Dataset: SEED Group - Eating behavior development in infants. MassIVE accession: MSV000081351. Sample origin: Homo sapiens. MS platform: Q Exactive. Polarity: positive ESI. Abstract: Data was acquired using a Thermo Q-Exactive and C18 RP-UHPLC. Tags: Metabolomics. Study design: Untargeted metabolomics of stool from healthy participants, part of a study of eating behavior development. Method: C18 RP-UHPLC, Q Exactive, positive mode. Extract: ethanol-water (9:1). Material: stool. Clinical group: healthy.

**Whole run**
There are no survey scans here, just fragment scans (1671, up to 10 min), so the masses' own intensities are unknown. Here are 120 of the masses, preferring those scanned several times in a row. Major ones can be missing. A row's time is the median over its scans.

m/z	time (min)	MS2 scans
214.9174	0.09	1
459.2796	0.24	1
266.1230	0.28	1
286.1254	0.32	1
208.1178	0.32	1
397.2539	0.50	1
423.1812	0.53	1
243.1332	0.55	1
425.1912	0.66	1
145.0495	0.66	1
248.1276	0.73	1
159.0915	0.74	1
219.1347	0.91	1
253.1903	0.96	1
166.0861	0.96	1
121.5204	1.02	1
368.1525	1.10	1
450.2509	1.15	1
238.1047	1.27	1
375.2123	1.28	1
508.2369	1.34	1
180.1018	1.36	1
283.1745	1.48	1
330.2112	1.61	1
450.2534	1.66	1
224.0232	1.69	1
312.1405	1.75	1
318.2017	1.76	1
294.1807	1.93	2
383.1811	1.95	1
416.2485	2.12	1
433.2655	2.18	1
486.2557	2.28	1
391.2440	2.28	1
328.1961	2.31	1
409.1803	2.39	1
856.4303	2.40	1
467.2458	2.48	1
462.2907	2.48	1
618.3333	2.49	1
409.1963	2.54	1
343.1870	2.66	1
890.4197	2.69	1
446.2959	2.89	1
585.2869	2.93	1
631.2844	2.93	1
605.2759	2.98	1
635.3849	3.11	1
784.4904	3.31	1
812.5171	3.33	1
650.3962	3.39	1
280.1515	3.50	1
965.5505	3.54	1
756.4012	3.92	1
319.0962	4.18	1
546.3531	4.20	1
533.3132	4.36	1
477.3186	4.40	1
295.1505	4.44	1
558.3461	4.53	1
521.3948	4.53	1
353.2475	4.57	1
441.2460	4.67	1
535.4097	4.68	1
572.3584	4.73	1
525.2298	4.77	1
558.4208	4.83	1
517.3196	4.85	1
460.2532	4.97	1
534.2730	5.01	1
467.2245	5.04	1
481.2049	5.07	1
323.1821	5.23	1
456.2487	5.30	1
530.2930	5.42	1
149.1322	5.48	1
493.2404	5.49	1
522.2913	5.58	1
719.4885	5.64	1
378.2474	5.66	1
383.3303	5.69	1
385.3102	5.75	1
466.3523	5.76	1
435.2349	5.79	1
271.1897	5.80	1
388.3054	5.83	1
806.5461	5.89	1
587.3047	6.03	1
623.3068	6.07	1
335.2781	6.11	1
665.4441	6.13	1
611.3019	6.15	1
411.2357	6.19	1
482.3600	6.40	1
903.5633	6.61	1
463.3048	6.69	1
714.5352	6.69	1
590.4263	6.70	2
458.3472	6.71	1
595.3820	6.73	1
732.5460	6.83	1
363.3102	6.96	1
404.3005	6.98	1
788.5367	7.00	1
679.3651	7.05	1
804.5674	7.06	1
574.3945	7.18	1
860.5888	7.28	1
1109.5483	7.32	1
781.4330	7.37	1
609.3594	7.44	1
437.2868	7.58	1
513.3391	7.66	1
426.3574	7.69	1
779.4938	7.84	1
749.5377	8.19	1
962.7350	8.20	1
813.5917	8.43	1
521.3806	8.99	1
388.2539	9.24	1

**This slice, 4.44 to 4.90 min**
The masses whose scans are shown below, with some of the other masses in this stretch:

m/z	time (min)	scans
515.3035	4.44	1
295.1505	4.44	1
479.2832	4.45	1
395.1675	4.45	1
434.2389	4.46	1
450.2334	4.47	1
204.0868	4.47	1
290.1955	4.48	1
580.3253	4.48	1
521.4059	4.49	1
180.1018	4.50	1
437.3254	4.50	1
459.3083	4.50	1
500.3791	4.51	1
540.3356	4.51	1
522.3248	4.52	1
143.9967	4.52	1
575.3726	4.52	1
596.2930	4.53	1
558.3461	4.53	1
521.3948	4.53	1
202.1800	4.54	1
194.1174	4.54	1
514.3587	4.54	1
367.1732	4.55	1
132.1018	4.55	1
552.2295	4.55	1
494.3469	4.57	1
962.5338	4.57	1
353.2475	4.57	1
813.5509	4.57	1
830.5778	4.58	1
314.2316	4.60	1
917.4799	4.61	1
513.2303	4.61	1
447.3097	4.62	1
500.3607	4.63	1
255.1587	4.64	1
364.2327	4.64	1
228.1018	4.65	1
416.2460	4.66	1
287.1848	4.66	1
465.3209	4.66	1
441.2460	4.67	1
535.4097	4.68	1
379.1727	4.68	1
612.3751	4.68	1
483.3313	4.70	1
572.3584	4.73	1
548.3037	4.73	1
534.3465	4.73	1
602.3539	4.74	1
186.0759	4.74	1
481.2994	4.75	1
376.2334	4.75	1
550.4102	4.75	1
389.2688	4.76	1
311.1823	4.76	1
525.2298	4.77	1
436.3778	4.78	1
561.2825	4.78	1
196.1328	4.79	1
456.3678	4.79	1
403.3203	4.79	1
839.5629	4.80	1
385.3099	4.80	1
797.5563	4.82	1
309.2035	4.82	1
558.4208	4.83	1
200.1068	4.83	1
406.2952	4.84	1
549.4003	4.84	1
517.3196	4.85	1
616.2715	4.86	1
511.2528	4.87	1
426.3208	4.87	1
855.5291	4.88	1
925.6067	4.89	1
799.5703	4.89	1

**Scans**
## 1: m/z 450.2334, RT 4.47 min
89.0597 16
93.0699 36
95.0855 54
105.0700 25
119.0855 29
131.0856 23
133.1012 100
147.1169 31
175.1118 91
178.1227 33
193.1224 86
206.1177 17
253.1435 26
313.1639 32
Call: The ion is C20H36NO10+.
Peaks: m/z 89.0597 C4H9O2+; m/z 93.0699 C7H9+; m/z 95.0855 C7H11+; m/z 105.0700 C8H9+; m/z 119.0855 C9H11+; m/z 131.0856 C10H11+; m/z 147.1169 C11H15+; m/z 175.1118 C12H15O+; m/z 178.1227 C11H16NO+; m/z 193.1224 C12H17O2+; m/z 206.1177 C12H16NO2+; m/z 253.1435 C14H21O4+; m/z 313.1639 C16H25O6+

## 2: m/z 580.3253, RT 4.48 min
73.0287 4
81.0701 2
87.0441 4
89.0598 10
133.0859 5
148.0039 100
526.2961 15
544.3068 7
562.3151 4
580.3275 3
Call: Ion C29H51NNaO7S+, likely [M+Na]+ of C29H51NO7S; structure open.
Peaks: m/z 73.0287 C3H5O2+; m/z 148.0039 C2H7NNaO3S+; m/z 580.3275 C29H51NNaO7S+ (precursor)

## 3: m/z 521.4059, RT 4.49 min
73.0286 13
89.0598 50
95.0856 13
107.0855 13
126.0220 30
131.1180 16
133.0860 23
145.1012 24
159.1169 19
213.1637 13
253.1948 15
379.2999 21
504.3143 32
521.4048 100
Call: Small ions: 159.1169 C12H15+, 145.1012 C11H13+, 131.1180 C6H15N2O+, 107.0855 C8H11+, 95.0856 C7H11+, 89.0598 C4H9O2+, 73.0286 C3H5O2+. Commonly read as 89.0598 (polyethylene glycol unit), though other structures fit.

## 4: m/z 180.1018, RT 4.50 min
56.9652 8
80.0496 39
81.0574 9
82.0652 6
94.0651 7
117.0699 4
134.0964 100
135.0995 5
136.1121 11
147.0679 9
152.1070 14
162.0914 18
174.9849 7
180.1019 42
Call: Ion C10H14NO2+, likely [M+H]+ of C10H13NO2; structure open.
Peaks: m/z 80.0496 C5H6N+; m/z 82.0652 C5H8N+ (loss of C5H6O2); m/z 94.0651 C6H8N+ (loss of C4H6O2); m/z 117.0699 C9H9+ (loss of CH5NO2); m/z 134.0964 C9H12N+ (loss of CH2O2); m/z 136.1121 C9H14N+ (loss of CO2); m/z 152.1070 C9H14NO+ (loss of CO); m/z 162.0914 C10H12NO+ (loss of H2O); m/z 180.1019 C10H14NO2+ (precursor)

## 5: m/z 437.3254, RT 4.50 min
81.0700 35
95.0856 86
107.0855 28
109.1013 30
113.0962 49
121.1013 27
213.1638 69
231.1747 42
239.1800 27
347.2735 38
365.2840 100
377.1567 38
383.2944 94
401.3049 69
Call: Ion C26H45O5+, likely [M+H]+ of C26H44O5; structure open.
Peaks: m/z 81.0700 C6H9+; m/z 95.0856 C7H11+; m/z 107.0855 C8H11+; m/z 109.1013 C8H13+; m/z 113.0962 C7H13O+; m/z 121.1013 C9H13+; m/z 213.1638 C16H21+; m/z 231.1747 C16H23O+; m/z 239.1800 C18H23+; m/z 347.2735 C26H35+; m/z 365.2840 C26H37O+; m/z 383.2944 C26H39O2+ (loss of 3 H2O); m/z 401.3049 C26H41O3+ (loss of 2 H2O)

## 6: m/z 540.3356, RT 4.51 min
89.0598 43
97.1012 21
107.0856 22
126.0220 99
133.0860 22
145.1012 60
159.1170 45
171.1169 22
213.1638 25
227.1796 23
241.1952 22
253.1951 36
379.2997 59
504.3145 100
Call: The ion is C29H50NO6S+.
Chance of each structure for C29H51NO7S [M+H-H2O]+: CC(CCCC(C)C1CCC2C3C(O)CC4CC(O)CCC4(C)C3CC(O)C12C)C(=O)NCCS(=O)(=O)O (0.26); other (0.74)
Peaks: m/z 97.1012 C7H13+; m/z 107.0856 C8H11+; m/z 126.0220 C2H8NO3S+; m/z 145.1012 C11H13+; m/z 159.1170 C12H15+; m/z 171.1169 C13H15+; m/z 213.1638 C16H21+; m/z 227.1796 C17H23+; m/z 241.1952 C18H25+; m/z 253.1951 C19H25+; m/z 379.2997 C27H39O+; m/z 504.3145 C29H46NO4S+ (loss of 2 H2O)

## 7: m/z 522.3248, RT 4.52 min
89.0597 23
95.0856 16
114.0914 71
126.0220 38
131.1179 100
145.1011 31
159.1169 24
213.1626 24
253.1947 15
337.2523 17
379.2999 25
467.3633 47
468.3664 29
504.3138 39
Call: Best ion formula, uncertain: C29H48NO5S+. A better scan would help confirm this.
Peaks: m/z 95.0856 C7H11+; m/z 114.0914 C6H12NO+; m/z 126.0220 C2H8NO3S+; m/z 145.1011 C11H13+; m/z 159.1169 C12H15+; m/z 253.1947 C19H25+; m/z 337.2523 C24H33O+; m/z 379.2999 C27H39O+; m/z 504.3138 C29H46NO4S+ (loss of H2O)

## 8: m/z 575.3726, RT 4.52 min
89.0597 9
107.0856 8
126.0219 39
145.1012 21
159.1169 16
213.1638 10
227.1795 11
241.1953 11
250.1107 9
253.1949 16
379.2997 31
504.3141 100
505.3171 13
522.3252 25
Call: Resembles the [M+NH4]+ spectrum of trihydroxycholestanoic acid (CC(CCCC(C)C1CCC2C3C(O)CC4CC(O)CCC4(C)C3CC(O)C12C)C(=O)O, m/z 468.3684); the precursor differs by +C2H5NO2S. Formula C29H51NO7S, [M+NH4]+. Reads as taurine added as an amide. The formula is firmer than the structure.
Peaks: m/z 107.0856 C8H11+; m/z 145.1012 C11H13+; m/z 159.1169 C12H15+; m/z 213.1638 C16H21+; m/z 227.1795 C17H23+; m/z 241.1953 C18H25+; m/z 253.1949 C19H25+; m/z 504.3141 C29H46NO4S+; m/z 522.3252 C29H48NO5S+ (loss of 2 H2O + NH3)

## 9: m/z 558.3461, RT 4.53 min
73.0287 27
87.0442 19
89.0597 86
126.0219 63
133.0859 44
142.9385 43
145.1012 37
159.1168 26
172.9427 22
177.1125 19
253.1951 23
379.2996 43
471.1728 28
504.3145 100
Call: Appears at about the same time as scan 8, and the two masses fit one molecule, C29H51NO7S, as [M+NH4]+ there and [M+H]+ here. The ion is then C29H52NO7S+.
Peaks: m/z 73.0287 C3H5O2+; m/z 87.0442 C4H7O2+; m/z 126.0219 C2H8NO3S+; m/z 145.1012 C11H13+; m/z 159.1168 C12H15+; m/z 253.1951 C19H25+; m/z 379.2996 C27H39O+; m/z 504.3145 C29H46NO4S+ (loss of 3 H2O)

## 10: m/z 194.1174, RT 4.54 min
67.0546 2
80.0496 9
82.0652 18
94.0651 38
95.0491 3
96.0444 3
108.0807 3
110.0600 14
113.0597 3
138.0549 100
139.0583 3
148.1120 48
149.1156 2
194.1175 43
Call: Ion C11H16NO2+, likely [M+H]+ of C11H15NO2; structure open.
Peaks: m/z 80.0496 C5H6N+; m/z 82.0652 C5H8N+; m/z 94.0651 C6H8N+; m/z 110.0600 C6H8NO+ (loss of C5H8O); m/z 138.0549 C7H8NO2+ (loss of C4H8); m/z 148.1120 C10H14N+ (loss of CH2O2); m/z 194.1175 C11H16NO2+ (precursor)

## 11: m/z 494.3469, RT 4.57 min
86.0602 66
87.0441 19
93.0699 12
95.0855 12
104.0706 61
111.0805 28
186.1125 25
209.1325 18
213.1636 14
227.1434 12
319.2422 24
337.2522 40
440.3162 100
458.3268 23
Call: Ion C28H48NO6+, likely [M+H]+ of C28H47NO6; structure open.
Peaks: m/z 86.0602 C4H8NO+; m/z 87.0441 C4H7O2+; m/z 93.0699 C7H9+; m/z 95.0855 C7H11+; m/z 104.0706 C4H10NO2+; m/z 111.0805 C7H11O+; m/z 186.1125 C9H16NO3+; m/z 209.1325 C16H17+; m/z 213.1636 C16H21+; m/z 227.1434 C16H19O+; m/z 440.3162 C28H42NO3+ (loss of 3 H2O); m/z 458.3268 C28H44NO4+ (loss of 2 H2O)

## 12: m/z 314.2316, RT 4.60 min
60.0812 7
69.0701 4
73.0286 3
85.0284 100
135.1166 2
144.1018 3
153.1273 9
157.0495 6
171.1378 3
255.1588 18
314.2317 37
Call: Lipid CAR 10:1 (C17H32NO4, [M]+), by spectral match. Double-bond position and branching are not determined.
Peaks: m/z 60.0812 C3H10N+; m/z 85.0284 C4H5O2+; m/z 135.1166 C10H15+; m/z 153.1273 C10H17O+; m/z 255.1588 C14H23O4+ (loss of C3H9N); m/z 314.2317 C17H32NO4+ (precursor)

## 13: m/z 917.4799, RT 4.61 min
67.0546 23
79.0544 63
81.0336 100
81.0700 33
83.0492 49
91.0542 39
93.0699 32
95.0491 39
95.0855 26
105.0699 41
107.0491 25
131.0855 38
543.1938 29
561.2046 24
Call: Small ions: 131.0855 C10H11+, 107.0491 C7H7O+, 105.0699 C8H9+, 95.0855 C7H11+, 95.0491 C6H7O+, 93.0699 C7H9+, 91.0542 C7H7+, 83.0492 C5H7O+, 81.0700 C6H9+, 81.0336 C5H5O+, 79.0544 C6H7+, 67.0546 C5H7+. Commonly read as 91.0542 (benzyl or tropylium), though other structures fit.

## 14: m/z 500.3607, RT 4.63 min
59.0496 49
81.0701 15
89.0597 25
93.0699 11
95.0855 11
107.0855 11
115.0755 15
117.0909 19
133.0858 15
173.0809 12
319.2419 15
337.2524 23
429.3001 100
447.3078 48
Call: Small ions: 117.0909 C6H13O2+, 115.0755 C6H11O2+, 107.0855 C8H11+, 95.0855 C7H11+, 93.0699 C7H9+, 89.0597 C4H9O2+, 81.0701 C6H9+, 59.0496 C3H7O+. Commonly read as 89.0597 (polyethylene glycol unit), though other structures fit.

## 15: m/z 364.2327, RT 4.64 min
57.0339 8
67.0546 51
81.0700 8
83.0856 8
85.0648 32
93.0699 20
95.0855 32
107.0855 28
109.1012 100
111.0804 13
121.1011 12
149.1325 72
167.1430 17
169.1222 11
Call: Ion C17H34NO7+, likely [M+NH4]+ of C17H30O7; structure open.
Peaks: m/z 57.0339 C3H5O+; m/z 67.0546 C5H7+; m/z 81.0700 C6H9+; m/z 83.0856 C6H11+; m/z 85.0648 C5H9O+; m/z 93.0699 C7H9+; m/z 95.0855 C7H11+; m/z 107.0855 C8H11+; m/z 109.1012 C8H13+; m/z 111.0804 C7H11O+; m/z 121.1011 C9H13+; m/z 149.1325 C11H17+; m/z 167.1430 C11H19O+; m/z 169.1222 C10H17O2+

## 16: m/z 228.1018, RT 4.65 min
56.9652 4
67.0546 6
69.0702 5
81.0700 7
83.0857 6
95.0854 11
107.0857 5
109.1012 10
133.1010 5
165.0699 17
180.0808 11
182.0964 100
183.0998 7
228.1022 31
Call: Ion C14H14NO2+, likely [M+H]+ of C14H13NO2; structure open.
Peaks: m/z 67.0546 C5H7+; m/z 69.0702 C5H9+; m/z 81.0700 C6H9+; m/z 107.0857 C8H11+; m/z 165.0699 C13H9+ (loss of CH5NO2); m/z 180.0808 C13H10N+ (loss of CH4O2); m/z 182.0964 C13H12N+ (loss of CH2O2); m/z 228.1022 C14H14NO2+ (precursor)

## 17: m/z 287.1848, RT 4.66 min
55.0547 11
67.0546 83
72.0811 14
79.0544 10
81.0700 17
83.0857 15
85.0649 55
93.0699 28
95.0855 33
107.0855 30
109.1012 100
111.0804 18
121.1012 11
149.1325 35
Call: Ion C15H27O5+, likely [M+H]+ of C15H26O5; structure open.
Peaks: m/z 55.0547 C4H7+; m/z 67.0546 C5H7+; m/z 79.0544 C6H7+; m/z 81.0700 C6H9+; m/z 83.0857 C6H11+; m/z 85.0649 C5H9O+; m/z 93.0699 C7H9+; m/z 95.0855 C7H11+; m/z 107.0855 C8H11+; m/z 109.1012 C8H13+; m/z 111.0804 C7H11O+; m/z 121.1012 C9H13+; m/z 149.1325 C11H17+

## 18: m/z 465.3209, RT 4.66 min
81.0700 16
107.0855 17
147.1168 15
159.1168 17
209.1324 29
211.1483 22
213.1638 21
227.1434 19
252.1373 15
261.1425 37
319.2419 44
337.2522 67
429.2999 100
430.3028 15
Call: Level 3: related to the [M+H]+ ion of a known compound, CC(CCC(=O)OCCCO)C1CCC2C3C(=O)CC4CC(O)CCC4(C)C3CCC12C, with +O (+15.9949 Da). So [M+H]+ of C27H44O6. The formula is firmer than the structure.
Peaks: m/z 81.0700 C6H9+; m/z 107.0855 C8H11+; m/z 147.1168 C11H15+; m/z 159.1168 C12H15+; m/z 209.1324 C16H17+; m/z 211.1483 C16H19+; m/z 213.1638 C16H21+; m/z 227.1434 C16H19O+; m/z 319.2419 C24H31+; m/z 337.2522 C24H33O+; m/z 429.2999 C27H41O4+ (loss of 2 H2O)

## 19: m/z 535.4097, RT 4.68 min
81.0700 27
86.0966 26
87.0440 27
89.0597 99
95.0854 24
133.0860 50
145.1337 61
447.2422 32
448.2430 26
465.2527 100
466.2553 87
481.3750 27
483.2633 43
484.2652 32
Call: Best ion formula, uncertain: C31H55N2O5+.
Peaks: m/z 81.0700 C6H9+; m/z 86.0966 C5H12N+; m/z 87.0440 C4H7O2+; m/z 95.0854 C7H11+; m/z 145.1337 C7H17N2O+; m/z 481.3750 C28H51NO5+•

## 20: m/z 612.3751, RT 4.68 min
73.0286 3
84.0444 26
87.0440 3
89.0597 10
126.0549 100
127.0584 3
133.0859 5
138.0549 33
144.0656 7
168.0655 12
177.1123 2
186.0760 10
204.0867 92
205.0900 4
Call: The ion is C32H54NO10+.
Peaks: m/z 84.0444 C4H6NO+; m/z 89.0597 C4H9O2+; m/z 126.0549 C6H8NO2+; m/z 138.0549 C7H8NO2+; m/z 144.0656 C6H10NO3+; m/z 168.0655 C8H10NO3+; m/z 186.0760 C8H12NO4+; m/z 204.0867 C8H14NO5+

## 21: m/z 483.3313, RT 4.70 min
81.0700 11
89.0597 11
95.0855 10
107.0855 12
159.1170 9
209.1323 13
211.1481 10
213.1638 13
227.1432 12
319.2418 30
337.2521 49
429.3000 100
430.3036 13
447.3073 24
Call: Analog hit: a known compound | CCC(O)COC(=O)CCC(C)C1CCC2C3C(O)CC4CC(O)CCC4(C)C3CC(O)C12C | [M+H]+ | delta +1.9793 | +O -CH2. That gives C27H46O7 ([M+H]+). The formula is firmer than the structure.
Peaks: m/z 95.0855 C7H11+; m/z 107.0855 C8H11+; m/z 159.1170 C12H15+; m/z 209.1323 C16H17+; m/z 211.1481 C16H19+; m/z 213.1638 C16H21+; m/z 227.1432 C16H19O+; m/z 319.2418 C24H31+; m/z 337.2521 C24H33O+; m/z 429.3000 C27H41O4+ (loss of 3 H2O)

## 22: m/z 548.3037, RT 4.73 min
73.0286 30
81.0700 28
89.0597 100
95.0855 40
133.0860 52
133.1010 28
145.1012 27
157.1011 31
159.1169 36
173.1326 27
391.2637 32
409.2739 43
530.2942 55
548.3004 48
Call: The ion is C30H46NO6S+.
Peaks: m/z 73.0286 C3H5O2+; m/z 81.0700 C6H9+; m/z 95.0855 C7H11+; m/z 145.1012 C11H13+; m/z 157.1011 C12H13+; m/z 159.1169 C12H15+; m/z 173.1326 C13H17+; m/z 391.2637 C27H35O2+; m/z 409.2739 C27H37O3+; m/z 530.2942 C30H44NO5S+ (loss of H2O); m/z 548.3004 C30H46NO6S+ (precursor)

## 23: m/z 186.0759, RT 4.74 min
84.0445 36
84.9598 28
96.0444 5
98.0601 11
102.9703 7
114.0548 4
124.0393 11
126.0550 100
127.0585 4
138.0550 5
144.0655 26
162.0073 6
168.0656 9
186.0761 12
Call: The ion is C8H12NO4+.
Chance of each structure: CC(=O)NC1C2OCC(O2)C(O)C1O as [M+H-H2O]+ (0.06); N-acetylglucosamine, CC(=O)NC1C(O)OC(CO)C(O)C1O as [M+H-2H2O]+ (0.05); CC(=O)NC1=CC(O)C(CO)OC1O as [M+H-H2O]+ (0.03); other (0.86)
Peaks: m/z 84.0445 C4H6NO+; m/z 96.0444 C5H6NO+ (loss of C3H6O3); m/z 98.0601 C5H8NO+ (loss of C3H4O3); m/z 124.0393 C6H6NO2+ (loss of C2H6O2); m/z 126.0550 C6H8NO2+ (loss of C2H4O2); m/z 138.0550 C7H8NO2+ (loss of CH4O2); m/z 144.0655 C6H10NO3+ (loss of C2H2O); m/z 168.0656 C8H10NO3+ (loss of H2O); m/z 186.0761 C8H12NO4+ (precursor)

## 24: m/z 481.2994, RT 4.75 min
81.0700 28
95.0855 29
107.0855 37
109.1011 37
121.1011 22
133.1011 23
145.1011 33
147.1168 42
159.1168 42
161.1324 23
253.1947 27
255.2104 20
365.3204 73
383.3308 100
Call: Ion C27H45O5S+, likely [M+H-2H2O]+ of C27H48O7S; structure open.
Peaks: m/z 81.0700 C6H9+; m/z 95.0855 C7H11+; m/z 107.0855 C8H11+; m/z 109.1011 C8H13+; m/z 121.1011 C9H13+; m/z 145.1011 C11H13+; m/z 147.1168 C11H15+; m/z 159.1168 C12H15+; m/z 161.1324 C12H17+; m/z 253.1947 C19H25+; m/z 255.2104 C19H27+; m/z 383.3308 C27H43O+ (loss of H2O4S)

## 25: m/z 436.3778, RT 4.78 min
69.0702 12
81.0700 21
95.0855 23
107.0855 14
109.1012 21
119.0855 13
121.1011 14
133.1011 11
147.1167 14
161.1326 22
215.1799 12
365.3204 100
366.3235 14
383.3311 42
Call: The ion is C27H50NO3+. Likely class: Steroids and steroid derivatives.
Chance of each structure for C27H46O3 [M+NH4]+: CC(C)=CCCC(C)C1CCC2C3C(O)CC4CC(O)CCC4(C)C3CC(O)C12C (0.16); other (0.84)
Peaks: m/z 69.0702 C5H9+; m/z 81.0700 C6H9+; m/z 95.0855 C7H11+; m/z 107.0855 C8H11+; m/z 109.1012 C8H13+; m/z 119.0855 C9H11+; m/z 121.1011 C9H13+; m/z 147.1167 C11H15+; m/z 161.1326 C12H17+; m/z 215.1799 C16H23+; m/z 365.3204 C27H41+; m/z 383.3311 C27H43O+ (loss of 2 H2O + NH3)

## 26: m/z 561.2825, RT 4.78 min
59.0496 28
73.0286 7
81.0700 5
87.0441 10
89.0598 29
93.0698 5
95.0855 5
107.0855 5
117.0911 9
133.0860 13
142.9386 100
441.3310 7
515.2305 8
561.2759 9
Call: Small ions: 117.0911 C6H13O2+, 95.0855 C7H11+, 93.0698 C7H9+, 89.0598 C4H9O2+, 87.0441 C4H7O2+, 81.0700 C6H9+, 73.0286 C3H5O2+, 59.0496 C3H7O+. Commonly read as 89.0598 (polyethylene glycol unit), though other structures fit.

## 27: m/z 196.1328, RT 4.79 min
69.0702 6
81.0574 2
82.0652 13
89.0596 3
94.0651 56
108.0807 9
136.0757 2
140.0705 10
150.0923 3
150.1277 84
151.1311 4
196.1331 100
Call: The ion is C11H18NO2+.
Peaks: m/z 69.0702 C5H9+; m/z 82.0652 C5H8N+; m/z 94.0651 C6H8N+; m/z 108.0807 C7H10N+ (loss of C4H8O2); m/z 140.0705 C7H10NO2+ (loss of C4H8); m/z 150.1277 C10H16N+ (loss of CH2O2); m/z 196.1331 C11H18NO2+ (precursor)

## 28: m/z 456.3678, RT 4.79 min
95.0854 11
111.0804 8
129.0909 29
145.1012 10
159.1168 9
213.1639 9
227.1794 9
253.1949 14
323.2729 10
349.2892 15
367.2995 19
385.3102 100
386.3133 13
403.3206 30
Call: Tentatively CC(O)C(O)CCC(C)C1CCC2C3C(O)CC4CC(O)CCC4(C)C3CC(O)C12C or a related isomer (C26H46O5, [M+NH4]+).
Chance of each structure for C26H46O5 [M+NH4]+: CC(O)C(O)CCC(C)C1CCC2C3C(O)CC4CC(O)CCC4(C)C3CC(O)C12C (0.22); CC(CCC(O)CCO)C1CCC2C3C(O)CC4CC(O)CCC4(C)C3CC(O)C12C (0.13); other (0.65)
Peaks: m/z 95.0854 C7H11+; m/z 111.0804 C7H11O+; m/z 129.0909 C7H13O2+; m/z 145.1012 C11H13+; m/z 159.1168 C12H15+; m/z 213.1639 C16H21+; m/z 227.1794 C17H23+; m/z 323.2729 C24H35+; m/z 367.2995 C26H39O+; m/z 385.3102 C26H41O2+; m/z 403.3206 C26H43O3+ (loss of 2 H2O + NH3)

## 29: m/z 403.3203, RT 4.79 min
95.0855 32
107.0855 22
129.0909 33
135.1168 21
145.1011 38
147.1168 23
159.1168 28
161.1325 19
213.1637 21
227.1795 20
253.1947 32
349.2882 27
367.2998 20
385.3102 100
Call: Appears at about the same time as scan 28, and the two masses fit one molecule, C26H46O5, as [M+NH4]+ there and [M+H-2H2O]+ here. The ion is then C26H43O3+.
Peaks: m/z 95.0855 C7H11+; m/z 107.0855 C8H11+; m/z 129.0909 C7H13O2+; m/z 135.1168 C10H15+; m/z 145.1011 C11H13+; m/z 147.1168 C11H15+; m/z 159.1168 C12H15+; m/z 161.1325 C12H17+; m/z 213.1637 C16H21+; m/z 227.1795 C17H23+; m/z 349.2882 C26H37+ (loss of 3 H2O); m/z 367.2998 C26H39O+ (loss of 2 H2O); m/z 385.3102 C26H41O2+ (loss of H2O)

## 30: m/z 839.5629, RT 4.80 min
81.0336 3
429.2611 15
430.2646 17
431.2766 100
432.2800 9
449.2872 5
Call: The ion is C48H80NaO10+.
Peaks: m/z 429.2611 C24H38NaO5+; m/z 431.2766 C24H40NaO5+; m/z 449.2872 C24H42NaO6+

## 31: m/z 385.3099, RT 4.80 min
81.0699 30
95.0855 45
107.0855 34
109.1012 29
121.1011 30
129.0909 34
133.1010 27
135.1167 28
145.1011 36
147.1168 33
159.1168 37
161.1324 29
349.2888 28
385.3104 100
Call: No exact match. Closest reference: 24-oxocholesterol (LMST01010133), CC(C)C(=O)CCC(C)C1CCC2C3CC=C4CC(O)CCC4(C)C3CCC12C ([M+H-H2O]+ 383.3308), shifted by +1.9793 (+O -CH2). That gives C26H41O2+. The link is tentative.
Peaks: m/z 81.0699 C6H9+; m/z 95.0855 C7H11+; m/z 107.0855 C8H11+; m/z 109.1012 C8H13+; m/z 121.1011 C9H13+; m/z 129.0909 C7H13O2+; m/z 135.1167 C10H15+; m/z 145.1011 C11H13+; m/z 147.1168 C11H15+; m/z 159.1168 C12H15+; m/z 161.1324 C12H17+; m/z 385.3104 C26H41O2+ (precursor)

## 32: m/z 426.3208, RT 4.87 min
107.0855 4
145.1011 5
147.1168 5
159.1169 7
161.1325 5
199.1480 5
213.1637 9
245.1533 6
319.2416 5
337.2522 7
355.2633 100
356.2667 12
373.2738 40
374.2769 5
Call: Putatively cholic acid (C24H40O5, [M+NH4]+): CC(CCC(=O)O)C1CCC2C3C(O)CC4CC(O)CCC4(C)C3CC(O)C12C.
Peaks: m/z 107.0855 C8H11+; m/z 145.1011 C11H13+; m/z 147.1168 C11H15+; m/z 159.1169 C12H15+; m/z 161.1325 C12H17+; m/z 199.1480 C15H19+; m/z 213.1637 C16H21+; m/z 337.2522 C24H33O+; m/z 355.2633 C24H35O2+; m/z 373.2738 C24H37O3+ (loss of 2 H2O + NH3)

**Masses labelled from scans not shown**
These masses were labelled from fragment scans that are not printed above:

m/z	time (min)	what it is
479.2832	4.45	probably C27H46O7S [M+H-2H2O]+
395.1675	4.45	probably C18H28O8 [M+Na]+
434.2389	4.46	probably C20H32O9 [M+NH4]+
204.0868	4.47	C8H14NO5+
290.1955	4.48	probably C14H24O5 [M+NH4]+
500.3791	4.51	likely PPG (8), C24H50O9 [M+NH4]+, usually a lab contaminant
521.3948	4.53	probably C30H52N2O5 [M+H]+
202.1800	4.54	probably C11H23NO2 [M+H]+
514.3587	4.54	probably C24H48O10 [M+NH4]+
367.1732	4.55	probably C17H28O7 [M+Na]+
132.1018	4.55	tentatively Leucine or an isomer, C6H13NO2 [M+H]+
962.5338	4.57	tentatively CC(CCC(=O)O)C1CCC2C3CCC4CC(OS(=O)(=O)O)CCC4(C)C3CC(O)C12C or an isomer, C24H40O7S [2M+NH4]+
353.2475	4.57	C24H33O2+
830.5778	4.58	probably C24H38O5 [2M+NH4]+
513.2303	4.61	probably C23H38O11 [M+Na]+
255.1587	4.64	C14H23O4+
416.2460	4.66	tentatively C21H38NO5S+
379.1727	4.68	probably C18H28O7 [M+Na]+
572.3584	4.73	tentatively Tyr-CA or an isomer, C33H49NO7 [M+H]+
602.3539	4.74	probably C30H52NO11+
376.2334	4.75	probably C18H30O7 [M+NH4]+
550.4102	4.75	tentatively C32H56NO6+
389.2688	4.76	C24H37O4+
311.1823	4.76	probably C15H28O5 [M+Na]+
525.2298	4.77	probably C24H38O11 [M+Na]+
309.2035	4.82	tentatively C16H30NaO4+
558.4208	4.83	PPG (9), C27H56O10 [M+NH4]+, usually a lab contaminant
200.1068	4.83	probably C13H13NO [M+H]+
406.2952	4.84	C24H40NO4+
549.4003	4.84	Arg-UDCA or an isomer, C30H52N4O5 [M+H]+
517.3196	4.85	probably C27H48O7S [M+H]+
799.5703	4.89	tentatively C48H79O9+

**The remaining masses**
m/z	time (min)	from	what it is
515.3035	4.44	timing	probably [M+H]+ of the molecule that gives 479.2832 (C27H46O7S)
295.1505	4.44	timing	probably [M+Na]+ of the molecule that gives 290.1955 (C14H24O5)
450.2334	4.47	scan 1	C20H36NO10+
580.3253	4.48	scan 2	probably C29H51NO7S [M+Na]+
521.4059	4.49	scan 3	unlabelled
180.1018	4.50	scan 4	probably C10H13NO2 [M+H]+
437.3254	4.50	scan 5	probably C26H44O5 [M+H]+
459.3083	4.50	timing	probably [M+Na]+ of the molecule that gives 437.3254 (C26H44O5)
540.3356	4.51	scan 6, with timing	probably [M+H-H2O]+ of the molecule that gives 558.3461 (C29H51NO7S)
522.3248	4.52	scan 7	tentatively C29H48NO5S+
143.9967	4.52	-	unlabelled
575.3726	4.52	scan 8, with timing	probably [M+NH4]+ of the molecule that gives 558.3461 (C29H51NO7S)
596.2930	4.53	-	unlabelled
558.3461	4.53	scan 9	probably C29H51NO7S [M+H]+
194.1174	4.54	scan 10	probably C11H15NO2 [M+H]+
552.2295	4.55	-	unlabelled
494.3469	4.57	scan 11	probably C28H47NO6 [M+H]+
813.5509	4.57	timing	probably [2M+H]+ of the molecule that gives 830.5778 (C24H38O5)
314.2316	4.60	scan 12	putatively CAR 10:1, C17H32NO4 [M]+
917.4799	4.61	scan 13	unlabelled
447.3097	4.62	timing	probably [M+H-2H2O]+ of the molecule that gives 483.3313 (C27H46O7)
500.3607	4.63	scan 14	unlabelled
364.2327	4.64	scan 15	probably C17H30O7 [M+NH4]+
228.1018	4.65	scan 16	probably C14H13NO2 [M+H]+
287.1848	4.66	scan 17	probably C15H26O5 [M+H]+
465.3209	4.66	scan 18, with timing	probably [M+H-H2O]+ of the molecule that gives 483.3313 (C27H46O7)
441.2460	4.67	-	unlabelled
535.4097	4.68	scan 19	tentatively C31H55N2O5+
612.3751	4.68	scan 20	C32H54NO10+
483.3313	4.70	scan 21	probably C27H46O7 [M+H]+
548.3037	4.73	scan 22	C30H46NO6S+
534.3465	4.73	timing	probably [M+NH4]+ of the molecule that gives 481.2994 (C27H48O7S)
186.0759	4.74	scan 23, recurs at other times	C8H12NO4+ (perhaps background, or a peak's tail)
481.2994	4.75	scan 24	probably C27H48O7S [M+H-2H2O]+
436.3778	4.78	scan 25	C27H50NO3+
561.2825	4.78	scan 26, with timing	probably [M+2Na-H]+ of the molecule that gives 517.3196 (C27H48O7S)
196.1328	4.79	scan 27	C11H18NO2+
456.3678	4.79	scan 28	tentatively CC(O)C(O)CCC(C)C1CCC2C3C(O)CC4CC(O)CCC4(C)C3CC(O)C12C or an isomer, C26H46O5 [M+NH4]+
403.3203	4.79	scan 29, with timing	probably [M+H-2H2O]+ of the molecule that gives 456.3678 (C26H46O5)
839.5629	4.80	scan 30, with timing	probably [2M+Na]+ of the molecule that gives 426.3208 (putatively cholic acid)
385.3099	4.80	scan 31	C26H41O2+
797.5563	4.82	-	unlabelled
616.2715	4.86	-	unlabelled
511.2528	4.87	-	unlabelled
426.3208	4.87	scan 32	putatively cholic acid, C24H40O5 [M+NH4]+
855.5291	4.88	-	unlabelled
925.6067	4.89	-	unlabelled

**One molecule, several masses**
- At 4.45 min, 2 masses probably come from one molecule, C27H46O7S: 479.2832 [M+H-2H2O]+ and 515.3035 [M+H]+.
- At 4.48 min, 2 masses probably come from one molecule, C14H24O5: 290.1955 [M+NH4]+ and 295.1505 [M+Na]+.
- At 4.50 min, 2 masses probably come from one molecule, C26H44O5: 437.3254 [M+H]+ and 459.3083 [M+Na]+.
- At 4.53 min, 3 masses probably come from one molecule, C29H51NO7S: 558.3461 [M+H]+, 575.3726 [M+NH4]+ and 540.3356 [M+H-H2O]+.
- At 4.58 min, 2 masses probably come from one molecule, C24H38O5: 830.5778 [2M+NH4]+ and 813.5509 [2M+H]+.
- At 4.70 min, 3 masses probably come from one molecule, C27H46O7: 483.3313 [M+H]+, 465.3209 [M+H-H2O]+ and 447.3097 [M+H-2H2O]+.
- At 4.75 min, 2 masses probably come from one molecule, C27H48O7S: 481.2994 [M+H-2H2O]+ and 534.3465 [M+NH4]+.
- At 4.79 min, 2 masses probably come from one molecule, tentatively CC(O)C(O)CCC(C)C1CCC2C3C(O)CC4CC(O)CCC4(C)C3CC(O)C12C or an isomer (C26H46O5): 456.3678 [M+NH4]+ and 403.3203 [M+H-2H2O]+.
- At 4.85 min, 2 masses probably come from one molecule, C27H48O7S: 517.3196 [M+H]+ and 561.2825 [M+2Na-H]+.
- At 4.87 min, 2 masses probably come from one molecule, putatively cholic acid (C24H40O5): 426.3208 [M+NH4]+ and 839.5629 [2M+Na]+.